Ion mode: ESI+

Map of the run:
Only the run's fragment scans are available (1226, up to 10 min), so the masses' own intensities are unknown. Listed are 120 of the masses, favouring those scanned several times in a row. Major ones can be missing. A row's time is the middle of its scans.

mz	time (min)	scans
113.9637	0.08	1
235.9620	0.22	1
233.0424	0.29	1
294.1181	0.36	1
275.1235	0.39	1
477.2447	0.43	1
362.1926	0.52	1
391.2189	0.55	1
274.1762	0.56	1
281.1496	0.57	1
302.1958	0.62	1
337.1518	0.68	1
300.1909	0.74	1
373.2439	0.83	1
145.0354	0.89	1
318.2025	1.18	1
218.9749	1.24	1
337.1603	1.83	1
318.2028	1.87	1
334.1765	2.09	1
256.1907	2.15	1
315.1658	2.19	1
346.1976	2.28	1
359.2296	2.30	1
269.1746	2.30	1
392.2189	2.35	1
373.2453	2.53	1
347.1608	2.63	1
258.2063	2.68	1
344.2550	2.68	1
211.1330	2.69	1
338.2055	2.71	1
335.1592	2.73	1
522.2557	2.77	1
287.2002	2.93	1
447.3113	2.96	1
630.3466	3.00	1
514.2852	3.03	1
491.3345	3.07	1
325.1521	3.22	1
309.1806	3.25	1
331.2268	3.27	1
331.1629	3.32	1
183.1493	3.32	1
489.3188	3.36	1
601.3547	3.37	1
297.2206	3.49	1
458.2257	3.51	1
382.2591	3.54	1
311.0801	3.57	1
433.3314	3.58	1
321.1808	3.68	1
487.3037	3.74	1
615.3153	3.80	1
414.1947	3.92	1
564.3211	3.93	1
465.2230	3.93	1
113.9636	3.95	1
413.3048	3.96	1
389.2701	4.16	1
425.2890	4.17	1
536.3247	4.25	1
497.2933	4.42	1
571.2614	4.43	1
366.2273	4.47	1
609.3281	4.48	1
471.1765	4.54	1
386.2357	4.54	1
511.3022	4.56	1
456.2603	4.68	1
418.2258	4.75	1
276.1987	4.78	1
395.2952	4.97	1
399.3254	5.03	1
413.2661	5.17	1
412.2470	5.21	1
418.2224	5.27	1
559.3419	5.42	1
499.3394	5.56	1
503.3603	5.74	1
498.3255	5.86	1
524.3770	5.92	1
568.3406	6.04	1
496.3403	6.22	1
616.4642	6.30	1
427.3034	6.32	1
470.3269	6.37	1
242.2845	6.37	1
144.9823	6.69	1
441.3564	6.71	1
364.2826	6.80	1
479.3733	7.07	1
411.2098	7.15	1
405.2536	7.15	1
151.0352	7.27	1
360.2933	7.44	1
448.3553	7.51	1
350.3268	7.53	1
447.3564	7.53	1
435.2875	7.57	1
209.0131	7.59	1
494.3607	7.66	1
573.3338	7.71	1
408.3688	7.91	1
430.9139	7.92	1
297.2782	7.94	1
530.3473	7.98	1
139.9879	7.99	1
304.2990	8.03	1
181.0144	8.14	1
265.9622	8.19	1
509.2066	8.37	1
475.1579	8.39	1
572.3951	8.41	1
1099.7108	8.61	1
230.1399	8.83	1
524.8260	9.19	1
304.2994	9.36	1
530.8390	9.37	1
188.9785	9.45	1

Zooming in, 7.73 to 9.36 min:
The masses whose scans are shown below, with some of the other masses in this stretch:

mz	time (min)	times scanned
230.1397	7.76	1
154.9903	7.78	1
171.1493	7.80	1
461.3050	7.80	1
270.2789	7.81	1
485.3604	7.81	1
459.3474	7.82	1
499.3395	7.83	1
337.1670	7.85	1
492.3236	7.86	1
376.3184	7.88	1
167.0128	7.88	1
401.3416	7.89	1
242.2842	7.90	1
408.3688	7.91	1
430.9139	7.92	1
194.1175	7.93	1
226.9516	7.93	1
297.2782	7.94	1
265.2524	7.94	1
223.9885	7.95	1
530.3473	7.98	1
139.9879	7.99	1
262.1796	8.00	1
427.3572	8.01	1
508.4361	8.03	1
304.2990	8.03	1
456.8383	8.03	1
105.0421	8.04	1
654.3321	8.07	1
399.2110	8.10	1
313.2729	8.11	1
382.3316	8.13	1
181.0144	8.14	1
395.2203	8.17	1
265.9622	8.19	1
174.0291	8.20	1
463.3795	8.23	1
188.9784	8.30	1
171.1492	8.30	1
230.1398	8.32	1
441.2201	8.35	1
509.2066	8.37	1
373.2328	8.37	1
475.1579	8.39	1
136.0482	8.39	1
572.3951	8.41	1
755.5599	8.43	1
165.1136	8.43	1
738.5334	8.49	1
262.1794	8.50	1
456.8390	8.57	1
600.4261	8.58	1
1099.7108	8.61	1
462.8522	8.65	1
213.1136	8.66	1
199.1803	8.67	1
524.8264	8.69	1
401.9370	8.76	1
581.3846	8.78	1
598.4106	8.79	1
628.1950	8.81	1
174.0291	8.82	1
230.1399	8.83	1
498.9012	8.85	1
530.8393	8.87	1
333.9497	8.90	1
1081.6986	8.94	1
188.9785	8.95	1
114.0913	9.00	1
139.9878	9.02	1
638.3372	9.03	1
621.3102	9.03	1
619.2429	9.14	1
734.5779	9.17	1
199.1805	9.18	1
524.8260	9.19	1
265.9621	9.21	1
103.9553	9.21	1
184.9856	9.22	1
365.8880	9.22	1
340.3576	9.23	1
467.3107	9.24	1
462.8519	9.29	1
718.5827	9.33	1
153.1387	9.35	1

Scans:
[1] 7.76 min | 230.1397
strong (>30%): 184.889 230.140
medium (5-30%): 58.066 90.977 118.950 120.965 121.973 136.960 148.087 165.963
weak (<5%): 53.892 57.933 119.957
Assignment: Low-mass fragments fit 148.087 C8H10N3+, 58.066 C3H8N+. Formula: undetermined. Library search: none.

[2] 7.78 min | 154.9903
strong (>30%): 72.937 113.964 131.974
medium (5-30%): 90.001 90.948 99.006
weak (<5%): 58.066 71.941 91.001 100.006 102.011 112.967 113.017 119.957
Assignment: Reads as iron adduct ion (FeC4H7N2O+).

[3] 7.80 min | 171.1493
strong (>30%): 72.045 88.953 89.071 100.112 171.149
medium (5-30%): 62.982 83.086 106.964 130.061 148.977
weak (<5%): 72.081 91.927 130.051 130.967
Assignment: Ion C9H19N2O+, likely [M+H]+ of C9H18N2O; structure open.
Peak assignments: 72.045 C3H6NO+ loss of C6H13N; 83.086 C6H11+ loss of C3H8N2O; 89.071 C3H9N2O+ loss of C6H10; 100.112 C6H14N+ loss of C3H5NO; 171.149 precursor

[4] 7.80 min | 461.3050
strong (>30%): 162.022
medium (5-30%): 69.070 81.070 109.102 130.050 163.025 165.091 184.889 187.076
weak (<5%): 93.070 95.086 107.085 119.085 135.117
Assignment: Low-mass fragments fit 130.050 C5H8NO3+, 109.102 C8H13+, 81.070 C6H9+, 69.070 C5H9+. Tentative formulas, best first: C23H45N2O5S+ 0.20. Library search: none.

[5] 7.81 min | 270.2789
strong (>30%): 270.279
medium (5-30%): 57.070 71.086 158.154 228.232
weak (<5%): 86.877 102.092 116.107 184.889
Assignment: Ion C17H36NO+, likely [M+H]+ of C17H35NO; structure open.
Peak assignments: 57.070 C4H9+; 71.086 C5H11+; 102.092 C5H12NO+; 116.107 C6H14NO+; 158.154 C9H20NO+; 228.232 C14H30NO+ loss of C3H6; 270.279 precursor
Structure candidates for C17H35NO [M+H]+, most likely first: N,N-bis(2-ethylhexyl)formamide, CCCCC(CC)CN(C=O)CC(CC)CCCC 0.20; N,N-dioctylformamide, CCCCCCCCN(C=O)CCCCCCCC 0.06; N-octylnonanamide, CCCCCCCCNC(=O)CCCCCCCC 0.04; not listed 0.70

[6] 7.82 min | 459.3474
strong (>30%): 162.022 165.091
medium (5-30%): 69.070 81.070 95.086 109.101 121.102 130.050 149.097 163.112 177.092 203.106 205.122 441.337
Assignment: Ion C29H47O4+, likely [M+H]+ of C29H46O4; structure open. Class: Prenol lipids.
Peak assignments: 69.070 C5H9+; 81.070 C6H9+; 95.086 C7H11+; 109.101 C8H13+; 121.102 C9H13+; 149.097 C10H13O+; 163.112 C11H15O+; 165.091 C10H13O2+; 177.092 C11H13O2+; 203.106 C13H15O2+; 205.122 C13H17O2+; 441.337 C29H45O3+ loss of H2O
Structure candidates for C29H46O4 [M+H]+, most likely first: CC(=CCCC(C)CCCC(C)CCCC1(C)CCc2c(C)c(O)c(C)c(C)c2O1)C(=O)O (in silico) 0.14; Cc1c(C)c2c(c(C=O)c1O)CCC(C)(C(=O)CCC(C)CCCC(C)CCCC(C)C)O2 0.10; not listed 0.76

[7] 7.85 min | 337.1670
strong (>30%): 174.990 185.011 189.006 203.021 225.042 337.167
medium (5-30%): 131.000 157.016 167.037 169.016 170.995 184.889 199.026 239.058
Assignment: Likely metal adduct ion.

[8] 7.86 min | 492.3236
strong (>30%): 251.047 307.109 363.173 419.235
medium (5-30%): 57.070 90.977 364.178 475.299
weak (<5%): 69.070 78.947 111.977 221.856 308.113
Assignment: [M+NH4]+ of C28H43O4P; best candidate, uncertain: bis(2,4-ditert-butylphenyl) hydrogen phosphate, CC(C)(C)c1ccc(OP(=O)(O)Oc2ccc(C(C)(C)C)cc2C(C)(C)C)c(C(C)(C)C)c1. Class: Organic phosphoric acids and derivatives.
Peak assignments: 57.070 C4H9+; 69.070 C5H9+; 251.047 C12H12O4P+; 307.109 C16H20O4P+; 363.173 C20H28O4P+; 419.235 C24H36O4P+ loss of C4H11N; 475.299 C28H44O4P+ loss of NH3
Structure candidates for C28H43O4P [M+NH4]+, most likely first: bis(2,4-ditert-butylphenyl) hydrogen phosphate, CC(C)(C)c1ccc(OP(=O)(O)Oc2ccc(C(C)(C)C)cc2C(C)(C)C)c(C(C)(C)C)c1 0.64; bis(2,6-ditert-butylphenyl) hydrogen phosphate, CC(C)(C)c1cccc(C(C)(C)C)c1OP(=O)(O)Oc1c(C(C)(C)C)cccc1C(C)(C)C 0.04; bis(3,5-ditert-butylphenyl) hydrogen phosphate, CC(C)(C)c1cc(OP(=O)(O)Oc2cc(C(C)(C)C)cc(C(C)(C)C)c2)cc(C(C)(C)C)c1 0.03; not listed 0.29

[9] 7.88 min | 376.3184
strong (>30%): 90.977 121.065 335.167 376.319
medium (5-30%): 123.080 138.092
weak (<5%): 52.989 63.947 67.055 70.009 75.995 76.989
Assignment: The ion is C22H43NNaO2+. This ion alone may not settle the call.

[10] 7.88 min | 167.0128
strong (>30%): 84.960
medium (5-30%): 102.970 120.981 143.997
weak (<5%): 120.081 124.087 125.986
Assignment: Likely inorganic or metal-containing ion.

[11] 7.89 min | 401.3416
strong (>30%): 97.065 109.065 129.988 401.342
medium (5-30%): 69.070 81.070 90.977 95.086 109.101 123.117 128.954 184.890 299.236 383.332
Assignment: Ion C27H45O2+, likely [M+H]+ of C27H44O2; structure open. Class: Steroids and steroid derivatives.
Peak assignments: 69.070 C5H9+; 81.070 C6H9+; 95.086 C7H11+; 97.065 C6H9O+; 109.065 C7H9O+; 109.101 C8H13+; 123.117 C9H15+; 299.236 C21H31O+; 383.332 C27H43O+ loss of H2O; 401.342 precursor
Structure candidates for C27H44O2 [M+H]+, most likely first: CC(C)CC(O)CC(C)C1CCC2C3CCC4=CC(=O)CCC4(C)C3CCC12C 0.18; 3-oxocholest-4-en-26-ol, CC(CO)CCCC(C)C1CCC2C3CCC4=CC(=O)CCC4(C)C3CCC12C 0.16; 25-Hydroxycholest-4-en-3-one, CC(CCCC(C)(C)O)C1CCC2C3CCC4=CC(=O)CCC4(C)C3CCC12C 0.07; CC(C)CCC(O)C(C)C1CCC2C3CCC4=CC(=O)CCC4(C)C3CCC12C 0.05; CC(C)C(O)CCC(C)C1CCC2C3CCC4=CC(=O)CCC4(C)C3CCC12C (in silico) 0.03; not listed 0.51

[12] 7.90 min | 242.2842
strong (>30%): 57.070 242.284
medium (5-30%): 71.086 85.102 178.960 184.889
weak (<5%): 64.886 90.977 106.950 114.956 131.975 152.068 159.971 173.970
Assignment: The ion is C16H36N+. Class: Organonitrogen compounds. This scan alone may not settle the call.
Peak assignments: 57.070 C4H9+; 71.086 C5H11+; 85.102 C6H13+; 242.284 precursor

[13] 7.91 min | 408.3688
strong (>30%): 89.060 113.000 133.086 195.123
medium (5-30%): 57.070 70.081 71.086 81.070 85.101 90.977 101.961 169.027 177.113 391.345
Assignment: Tentative composition C22H50NO5+. Class: Organooxygen compounds.
Peak assignments: 57.070 C4H9+; 71.086 C5H11+; 81.070 C6H9+; 85.101 C6H13+; 195.123 C8H19O5+
Structure candidates for C22H46O5 [M+NH4]+, most likely first: 2-[2-[2-(2-tetradecoxyethoxy)ethoxy]ethoxy]ethanol, CCCCCCCCCCCCCCOCCOCCOCCOCCO 0.28; CCCCCCCCCCCCC(C)OCCOCCOCCOCCO (in silico) 0.03; not listed 0.69

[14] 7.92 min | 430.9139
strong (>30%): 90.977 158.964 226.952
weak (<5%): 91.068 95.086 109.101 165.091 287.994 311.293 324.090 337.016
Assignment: Likely salt cluster ion.

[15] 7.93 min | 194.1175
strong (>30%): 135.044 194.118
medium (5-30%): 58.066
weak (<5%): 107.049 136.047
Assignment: [M]+ of C11H16NO2; best candidate, uncertain: (4-carboxyphenyl)methyl-trimethylazanium, C[N+](C)(C)Cc1ccc(C(=O)O)cc1.
Peak assignments: 58.066 C3H8N+; 107.049 C7H7O+ loss of C4H9NO; 135.044 C8H7O2+ loss of C3H9N; 194.118 precursor
Structure candidates for C11H16NO2 [M]+, most likely first: (4-carboxyphenyl)methyl-trimethylazanium, C[N+](C)(C)Cc1ccc(C(=O)O)cc1 0.58; (3-carboxyphenyl)methyl-trimethylazanium, C[N+](C)(C)Cc1cccc(C(=O)O)c1 0.06; not listed 0.36

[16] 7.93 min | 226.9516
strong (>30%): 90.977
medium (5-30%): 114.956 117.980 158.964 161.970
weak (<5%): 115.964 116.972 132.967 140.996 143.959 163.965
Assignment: Likely salt cluster ion.

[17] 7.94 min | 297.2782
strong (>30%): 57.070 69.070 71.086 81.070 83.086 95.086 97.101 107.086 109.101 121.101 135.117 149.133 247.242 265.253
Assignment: A weak lead: FA 18:1 methyl ester, C19H36O2, [M+H]+.
Peak assignments: 57.070 C4H9+; 69.070 C5H9+; 71.086 C5H11+; 81.070 C6H9+; 83.086 C6H11+; 95.086 C7H11+; 97.101 C7H13+; 107.086 C8H11+; 109.101 C8H13+; 121.101 C9H13+; 135.117 C10H15+; 149.133 C11H17+; 247.242 C18H31+; 265.253 C18H33O+ loss of CH4O

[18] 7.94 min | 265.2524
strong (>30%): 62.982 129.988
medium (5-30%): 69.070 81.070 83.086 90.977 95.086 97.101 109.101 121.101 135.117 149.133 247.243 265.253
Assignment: Tentative composition C18H33O+. Some main peaks are unassigned, so the spectrum may be mixed.

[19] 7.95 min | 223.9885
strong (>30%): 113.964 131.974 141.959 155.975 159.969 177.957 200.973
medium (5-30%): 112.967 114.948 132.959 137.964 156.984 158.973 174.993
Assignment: Likely inorganic or metal-containing ion.

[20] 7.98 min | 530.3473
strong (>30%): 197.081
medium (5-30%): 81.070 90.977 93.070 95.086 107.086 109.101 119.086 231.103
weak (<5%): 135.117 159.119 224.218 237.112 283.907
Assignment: Tentative composition C31H48NO6+.
Peak assignments: 81.070 C6H9+; 93.070 C7H9+; 95.086 C7H11+; 107.086 C8H11+; 109.101 C8H13+; 119.086 C9H11+; 197.081 C10H13O4+; 231.103 C14H15O3+; 237.112 C13H17O4+

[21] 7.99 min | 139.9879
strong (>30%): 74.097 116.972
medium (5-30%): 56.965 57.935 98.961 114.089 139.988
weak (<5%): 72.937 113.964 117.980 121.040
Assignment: Likely inorganic or metal-containing ion. This scan alone may not settle the call.

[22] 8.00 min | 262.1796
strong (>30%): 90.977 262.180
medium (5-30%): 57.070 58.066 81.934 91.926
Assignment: Tentative composition C16H24NO2+. This scan alone may not settle the call.

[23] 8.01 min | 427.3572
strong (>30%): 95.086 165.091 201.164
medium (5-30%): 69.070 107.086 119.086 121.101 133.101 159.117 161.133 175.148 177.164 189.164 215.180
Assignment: The ion is C29H47O2+.
Peak assignments: 69.070 C5H9+; 95.086 C7H11+; 107.086 C8H11+; 119.086 C9H11+; 121.101 C9H13+; 133.101 C10H13+; 159.117 C12H15+; 161.133 C12H17+; 165.091 C10H13O2+; 175.148 C13H19+; 177.164 C13H21+; 189.164 C14H21+; 201.164 C15H21+; 215.180 C16H23+

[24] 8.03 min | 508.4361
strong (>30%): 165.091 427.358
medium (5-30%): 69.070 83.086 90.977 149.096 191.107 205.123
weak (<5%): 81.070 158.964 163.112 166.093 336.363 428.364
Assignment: Ion C31H58NO4+, likely [M+NH4]+ of C31H54O4; structure open. Class: Prenol lipids.
Peak assignments: 69.070 C5H9+; 81.070 C6H9+; 83.086 C6H11+; 149.096 C10H13O+; 165.091 C10H13O2+; 191.107 C12H15O2+; 205.123 C13H17O2+; 336.363 C23H46N+; 427.358 C29H47O2+

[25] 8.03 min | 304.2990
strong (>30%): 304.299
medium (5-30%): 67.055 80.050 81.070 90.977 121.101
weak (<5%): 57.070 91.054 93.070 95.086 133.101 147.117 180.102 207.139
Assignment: Likely Cetylpyridinium, CCCCCCCCCCCCCCCC[n+]1ccccc1 or a close isomer (C21H38N, [M]+). Class: Pyridines and derivatives. This scan alone may not settle the call.
Peak assignments: 57.070 C4H9+; 67.055 C5H7+; 80.050 C5H6N+; 81.070 C6H9+; 91.054 C7H7+; 93.070 C7H9+; 95.086 C7H11+; 121.101 C9H13+; 133.101 C10H13+; 147.117 C11H15+; 304.299 precursor

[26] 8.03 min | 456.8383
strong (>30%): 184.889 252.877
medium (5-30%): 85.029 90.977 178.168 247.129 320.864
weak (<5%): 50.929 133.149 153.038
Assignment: Likely inorganic or metal-containing ion.

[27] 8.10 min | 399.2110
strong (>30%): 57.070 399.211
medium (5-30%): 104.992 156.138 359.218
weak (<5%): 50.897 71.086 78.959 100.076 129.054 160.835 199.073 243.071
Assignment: Low-mass fragments fit 57.070 C4H9+. Tentative formulas, best first: C17H32N2NaO7+ 0.12. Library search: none.

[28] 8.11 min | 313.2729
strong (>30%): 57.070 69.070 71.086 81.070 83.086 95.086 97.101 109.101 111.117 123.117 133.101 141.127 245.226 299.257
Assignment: The ion is C19H37O3+. Class: Fatty Acyls.
Peak assignments: 57.070 C4H9+; 69.070 C5H9+; 71.086 C5H11+; 81.070 C6H9+; 83.086 C6H11+; 95.086 C7H11+; 97.101 C7H13+; 109.101 C8H13+; 111.117 C8H15+; 123.117 C9H15+; 133.101 C10H13+; 141.127 C9H17O+; 245.226 C18H29+; 299.257 C18H35O3+ loss of CH2

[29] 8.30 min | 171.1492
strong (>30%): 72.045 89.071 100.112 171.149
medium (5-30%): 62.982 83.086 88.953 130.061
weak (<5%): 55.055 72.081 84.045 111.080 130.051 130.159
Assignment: Ion C9H19N2O+, likely [M+H]+ of C9H18N2O; structure open.
Peak assignments: 55.055 C4H7+; 72.045 C3H6NO+ loss of C6H13N; 72.081 C4H10N+ loss of C5H9NO; 83.086 C6H11+ loss of C3H8N2O; 89.071 C3H9N2O+ loss of C6H10; 100.112 C6H14N+ loss of C3H5NO; 171.149 precursor

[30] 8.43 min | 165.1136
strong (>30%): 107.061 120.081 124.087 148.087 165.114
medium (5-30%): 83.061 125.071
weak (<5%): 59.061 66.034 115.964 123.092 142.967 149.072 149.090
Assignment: The ion is C8H13N4+.
Peak assignments: 59.061 C2H7N2+; 83.061 C4H7N2+ loss of C4H6N2; 107.061 C6H7N2+ loss of C2H6N2; 124.087 C6H10N3+ loss of C2H3N; 148.087 C8H10N3+ loss of NH3; 165.114 precursor

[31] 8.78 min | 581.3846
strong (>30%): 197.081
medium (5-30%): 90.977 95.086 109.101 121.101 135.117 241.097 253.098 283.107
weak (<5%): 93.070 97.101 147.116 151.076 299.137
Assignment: The ion is C36H53O6+. This ion alone may not settle the call.
Peak assignments: 93.070 C7H9+; 95.086 C7H11+; 109.101 C8H13+; 121.101 C9H13+; 135.117 C10H15+; 197.081 C10H13O4+

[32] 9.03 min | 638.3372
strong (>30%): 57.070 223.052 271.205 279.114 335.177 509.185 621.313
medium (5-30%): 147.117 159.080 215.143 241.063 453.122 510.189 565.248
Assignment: [M+NH4]+ of C33H50O7P2; best candidate, uncertain: CC(C)(C)c1ccc(OP2OCC3(CO2)COP(=O)(Oc2ccc(C(C)(C)C)cc2C(C)(C)C)OC3)c(C(C)(C)C)c1.
Peak assignments: 57.070 C4H9+; 147.117 C11H15+; 159.080 C11H11O+; 215.143 C15H19O+; 223.052 C11H12O3P+; 241.063 C11H14O4P+; 271.205 C19H27O+; 279.114 C15H20O3P+; 335.177 C19H28O3P+; 453.122 C21H27O7P2+; 509.185 C25H35O7P2+; 565.248 C29H43O7P2+ loss of C4H11N; 621.313 C33H51O7P2+ loss of NH3
Structure candidates for C33H50O7P2 [M+NH4]+, most likely first: CC(C)(C)c1ccc(OP2OCC3(CO2)COP(=O)(Oc2ccc(C(C)(C)C)cc2C(C)(C)C)OC3)c(C(C)(C)C)c1 0.55; not listed 0.45

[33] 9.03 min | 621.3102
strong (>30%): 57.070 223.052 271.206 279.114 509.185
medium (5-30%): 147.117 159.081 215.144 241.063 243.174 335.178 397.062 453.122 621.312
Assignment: Appears at about the same time as scan 32, and the two masses fit one molecule, C33H50O7P2, as [M+NH4]+ there and [M+H]+ here. The ion is then C33H51O7P2+.
Peak assignments: 57.070 C4H9+; 147.117 C11H15+; 159.081 C11H11O+; 215.144 C15H19O+; 223.052 C11H12O3P+; 241.063 C11H14O4P+; 243.174 C17H23O+; 271.206 C19H27O+; 335.178 C19H28O3P+; 397.062 C17H19O7P2+; 453.122 C21H27O7P2+; 509.185 C25H35O7P2+; 621.312 precursor

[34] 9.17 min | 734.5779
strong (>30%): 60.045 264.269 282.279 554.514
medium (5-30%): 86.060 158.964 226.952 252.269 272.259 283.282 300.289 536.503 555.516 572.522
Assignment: Ion C40H80NO10+, likely [M+H]+ of C40H79NO10; structure open. Class: Sphingolipids.
Peak assignments: 60.045 C2H6NO+; 86.060 C4H8NO+; 252.269 C17H34N+; 264.269 C18H34N+; 272.259 C16H34NO2+; 282.279 C18H36NO+; 300.289 C18H38NO2+; 536.503 C34H66NO3+; 554.514 C34H68NO4+; 572.522 C34H70NO5+

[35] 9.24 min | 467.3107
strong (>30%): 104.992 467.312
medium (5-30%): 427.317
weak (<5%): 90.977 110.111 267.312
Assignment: Tentative formulas, best first: C27H48O2PS+ 0.21; C25H43N2O6+ 0.10. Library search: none.

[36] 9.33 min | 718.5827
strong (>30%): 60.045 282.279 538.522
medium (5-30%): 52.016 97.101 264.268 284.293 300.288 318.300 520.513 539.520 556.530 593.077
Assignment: [M+H]+ of HexCer 34:0;O3, C40H79NO9.
Peak assignments: 60.045 C2H6NO+; 97.101 C7H13+; 264.268 C18H34N+; 282.279 C18H36NO+; 318.300 C18H40NO3+; 538.522 C34H68NO3+; 539.520 C38H67O+; 556.530 C34H70NO4+

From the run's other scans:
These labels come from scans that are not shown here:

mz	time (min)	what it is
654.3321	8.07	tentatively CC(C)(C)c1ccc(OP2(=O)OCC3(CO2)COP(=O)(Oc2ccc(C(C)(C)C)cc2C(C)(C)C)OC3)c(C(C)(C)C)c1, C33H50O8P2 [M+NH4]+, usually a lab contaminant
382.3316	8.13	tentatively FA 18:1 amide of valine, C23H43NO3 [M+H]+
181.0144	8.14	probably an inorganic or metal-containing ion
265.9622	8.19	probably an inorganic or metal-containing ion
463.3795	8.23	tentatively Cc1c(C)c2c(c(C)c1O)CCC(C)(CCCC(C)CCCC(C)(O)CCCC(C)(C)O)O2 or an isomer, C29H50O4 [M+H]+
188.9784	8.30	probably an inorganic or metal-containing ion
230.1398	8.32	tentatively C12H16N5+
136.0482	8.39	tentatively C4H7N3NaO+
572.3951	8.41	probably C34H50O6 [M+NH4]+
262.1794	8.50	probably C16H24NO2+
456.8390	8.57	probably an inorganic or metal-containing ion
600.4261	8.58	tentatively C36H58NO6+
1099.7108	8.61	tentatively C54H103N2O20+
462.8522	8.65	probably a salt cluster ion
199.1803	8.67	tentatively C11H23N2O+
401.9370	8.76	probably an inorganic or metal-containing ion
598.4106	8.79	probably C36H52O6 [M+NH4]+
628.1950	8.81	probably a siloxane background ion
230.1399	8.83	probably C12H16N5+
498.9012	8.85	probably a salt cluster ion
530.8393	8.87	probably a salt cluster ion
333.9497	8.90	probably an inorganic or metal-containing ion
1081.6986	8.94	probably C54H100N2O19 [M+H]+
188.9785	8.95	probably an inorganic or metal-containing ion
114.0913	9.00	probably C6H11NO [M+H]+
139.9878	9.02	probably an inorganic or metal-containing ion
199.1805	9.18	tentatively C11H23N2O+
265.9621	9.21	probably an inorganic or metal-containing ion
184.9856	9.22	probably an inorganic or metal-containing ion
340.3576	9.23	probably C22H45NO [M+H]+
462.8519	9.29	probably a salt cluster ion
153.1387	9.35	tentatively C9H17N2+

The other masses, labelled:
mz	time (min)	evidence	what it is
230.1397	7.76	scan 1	not assigned
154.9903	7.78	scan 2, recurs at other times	probably an iron adduct ion (perhaps background, or a peak's tail)
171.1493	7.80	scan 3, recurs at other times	probably C9H18N2O [M+H]+ (perhaps background, or a peak's tail)
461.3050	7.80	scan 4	not assigned
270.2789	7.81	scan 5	probably C17H35NO [M+H]+
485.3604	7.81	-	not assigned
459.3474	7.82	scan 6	probably C29H46O4 [M+H]+
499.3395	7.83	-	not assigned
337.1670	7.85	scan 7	probably a metal adduct ion
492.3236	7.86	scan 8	tentatively bis(2,4-ditert-butylphenyl) hydrogen phosphate, C28H43O4P [M+NH4]+, usually a lab contaminant
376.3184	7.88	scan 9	probably C22H43NNaO2+
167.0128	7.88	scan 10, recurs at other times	probably an inorganic or metal-containing ion (perhaps background, or a peak's tail)
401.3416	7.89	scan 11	probably C27H44O2 [M+H]+
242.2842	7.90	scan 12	probably C16H36N+
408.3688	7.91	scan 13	tentatively C22H50NO5+
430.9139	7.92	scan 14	probably a salt cluster ion
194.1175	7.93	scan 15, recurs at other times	tentatively (4-carboxyphenyl)methyl-trimethylazanium, C11H16NO2 [M]+, usually a lab contaminant (perhaps background, or a peak's tail)
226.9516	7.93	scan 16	probably a salt cluster ion
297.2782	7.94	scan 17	tentatively FA 18:1 methyl ester, C19H36O2 [M+H]+
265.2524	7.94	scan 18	tentatively C18H33O+ (the spectrum may be mixed)
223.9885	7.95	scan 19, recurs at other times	probably an inorganic or metal-containing ion (perhaps background, or a peak's tail)
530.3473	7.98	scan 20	tentatively C31H48NO6+
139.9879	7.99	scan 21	probably an inorganic or metal-containing ion
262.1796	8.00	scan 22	tentatively C16H24NO2+
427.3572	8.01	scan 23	C29H47O2+
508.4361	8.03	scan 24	probably C31H54O4 [M+NH4]+
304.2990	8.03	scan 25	likely Cetylpyridinium or an isomer, C21H38N [M]+, usually a lab contaminant
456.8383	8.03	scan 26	probably an inorganic or metal-containing ion
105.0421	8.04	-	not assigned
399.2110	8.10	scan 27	not assigned
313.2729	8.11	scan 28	C19H37O3+
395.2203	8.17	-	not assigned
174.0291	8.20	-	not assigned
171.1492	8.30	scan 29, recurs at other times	probably C9H18N2O [M+H]+ (perhaps background, or a peak's tail)
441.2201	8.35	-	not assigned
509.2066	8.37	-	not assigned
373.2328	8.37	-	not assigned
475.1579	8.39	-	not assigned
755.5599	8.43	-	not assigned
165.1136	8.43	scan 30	C8H13N4+
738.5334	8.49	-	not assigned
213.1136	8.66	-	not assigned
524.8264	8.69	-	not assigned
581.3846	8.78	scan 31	probably C36H53O6+
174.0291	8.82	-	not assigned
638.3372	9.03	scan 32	tentatively CC(C)(C)c1ccc(OP2OCC3(CO2)COP(=O)(Oc2ccc(C(C)(C)C)cc2C(C)(C)C)OC3)c(C(C)(C)C)c1, C33H50O7P2 [M+NH4]+, usually a lab contaminant
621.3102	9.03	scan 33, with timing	probably [M+H]+ of the molecule that gives 638.3372 (C33H50O7P2), usually a lab contaminant
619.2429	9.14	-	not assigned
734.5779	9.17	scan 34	probably C40H79NO10 [M+H]+
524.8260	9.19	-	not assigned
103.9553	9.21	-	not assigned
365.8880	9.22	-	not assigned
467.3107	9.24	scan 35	not assigned
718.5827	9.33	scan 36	HexCer 34:0;O3, C40H79NO9 [M+H]+

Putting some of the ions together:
- At 9.03 min, 2 masses probably come from one molecule, tentatively CC(C)(C)c1ccc(OP2OCC3(CO2)COP(=O)(Oc2ccc(C(C)(C)C)cc2C(C)(C)C)OC3)c(C(C)(C)C)c1 (C33H50O7P2), usually a lab contaminant: 638.3372 [M+NH4]+ and 621.3102 [M+H]+.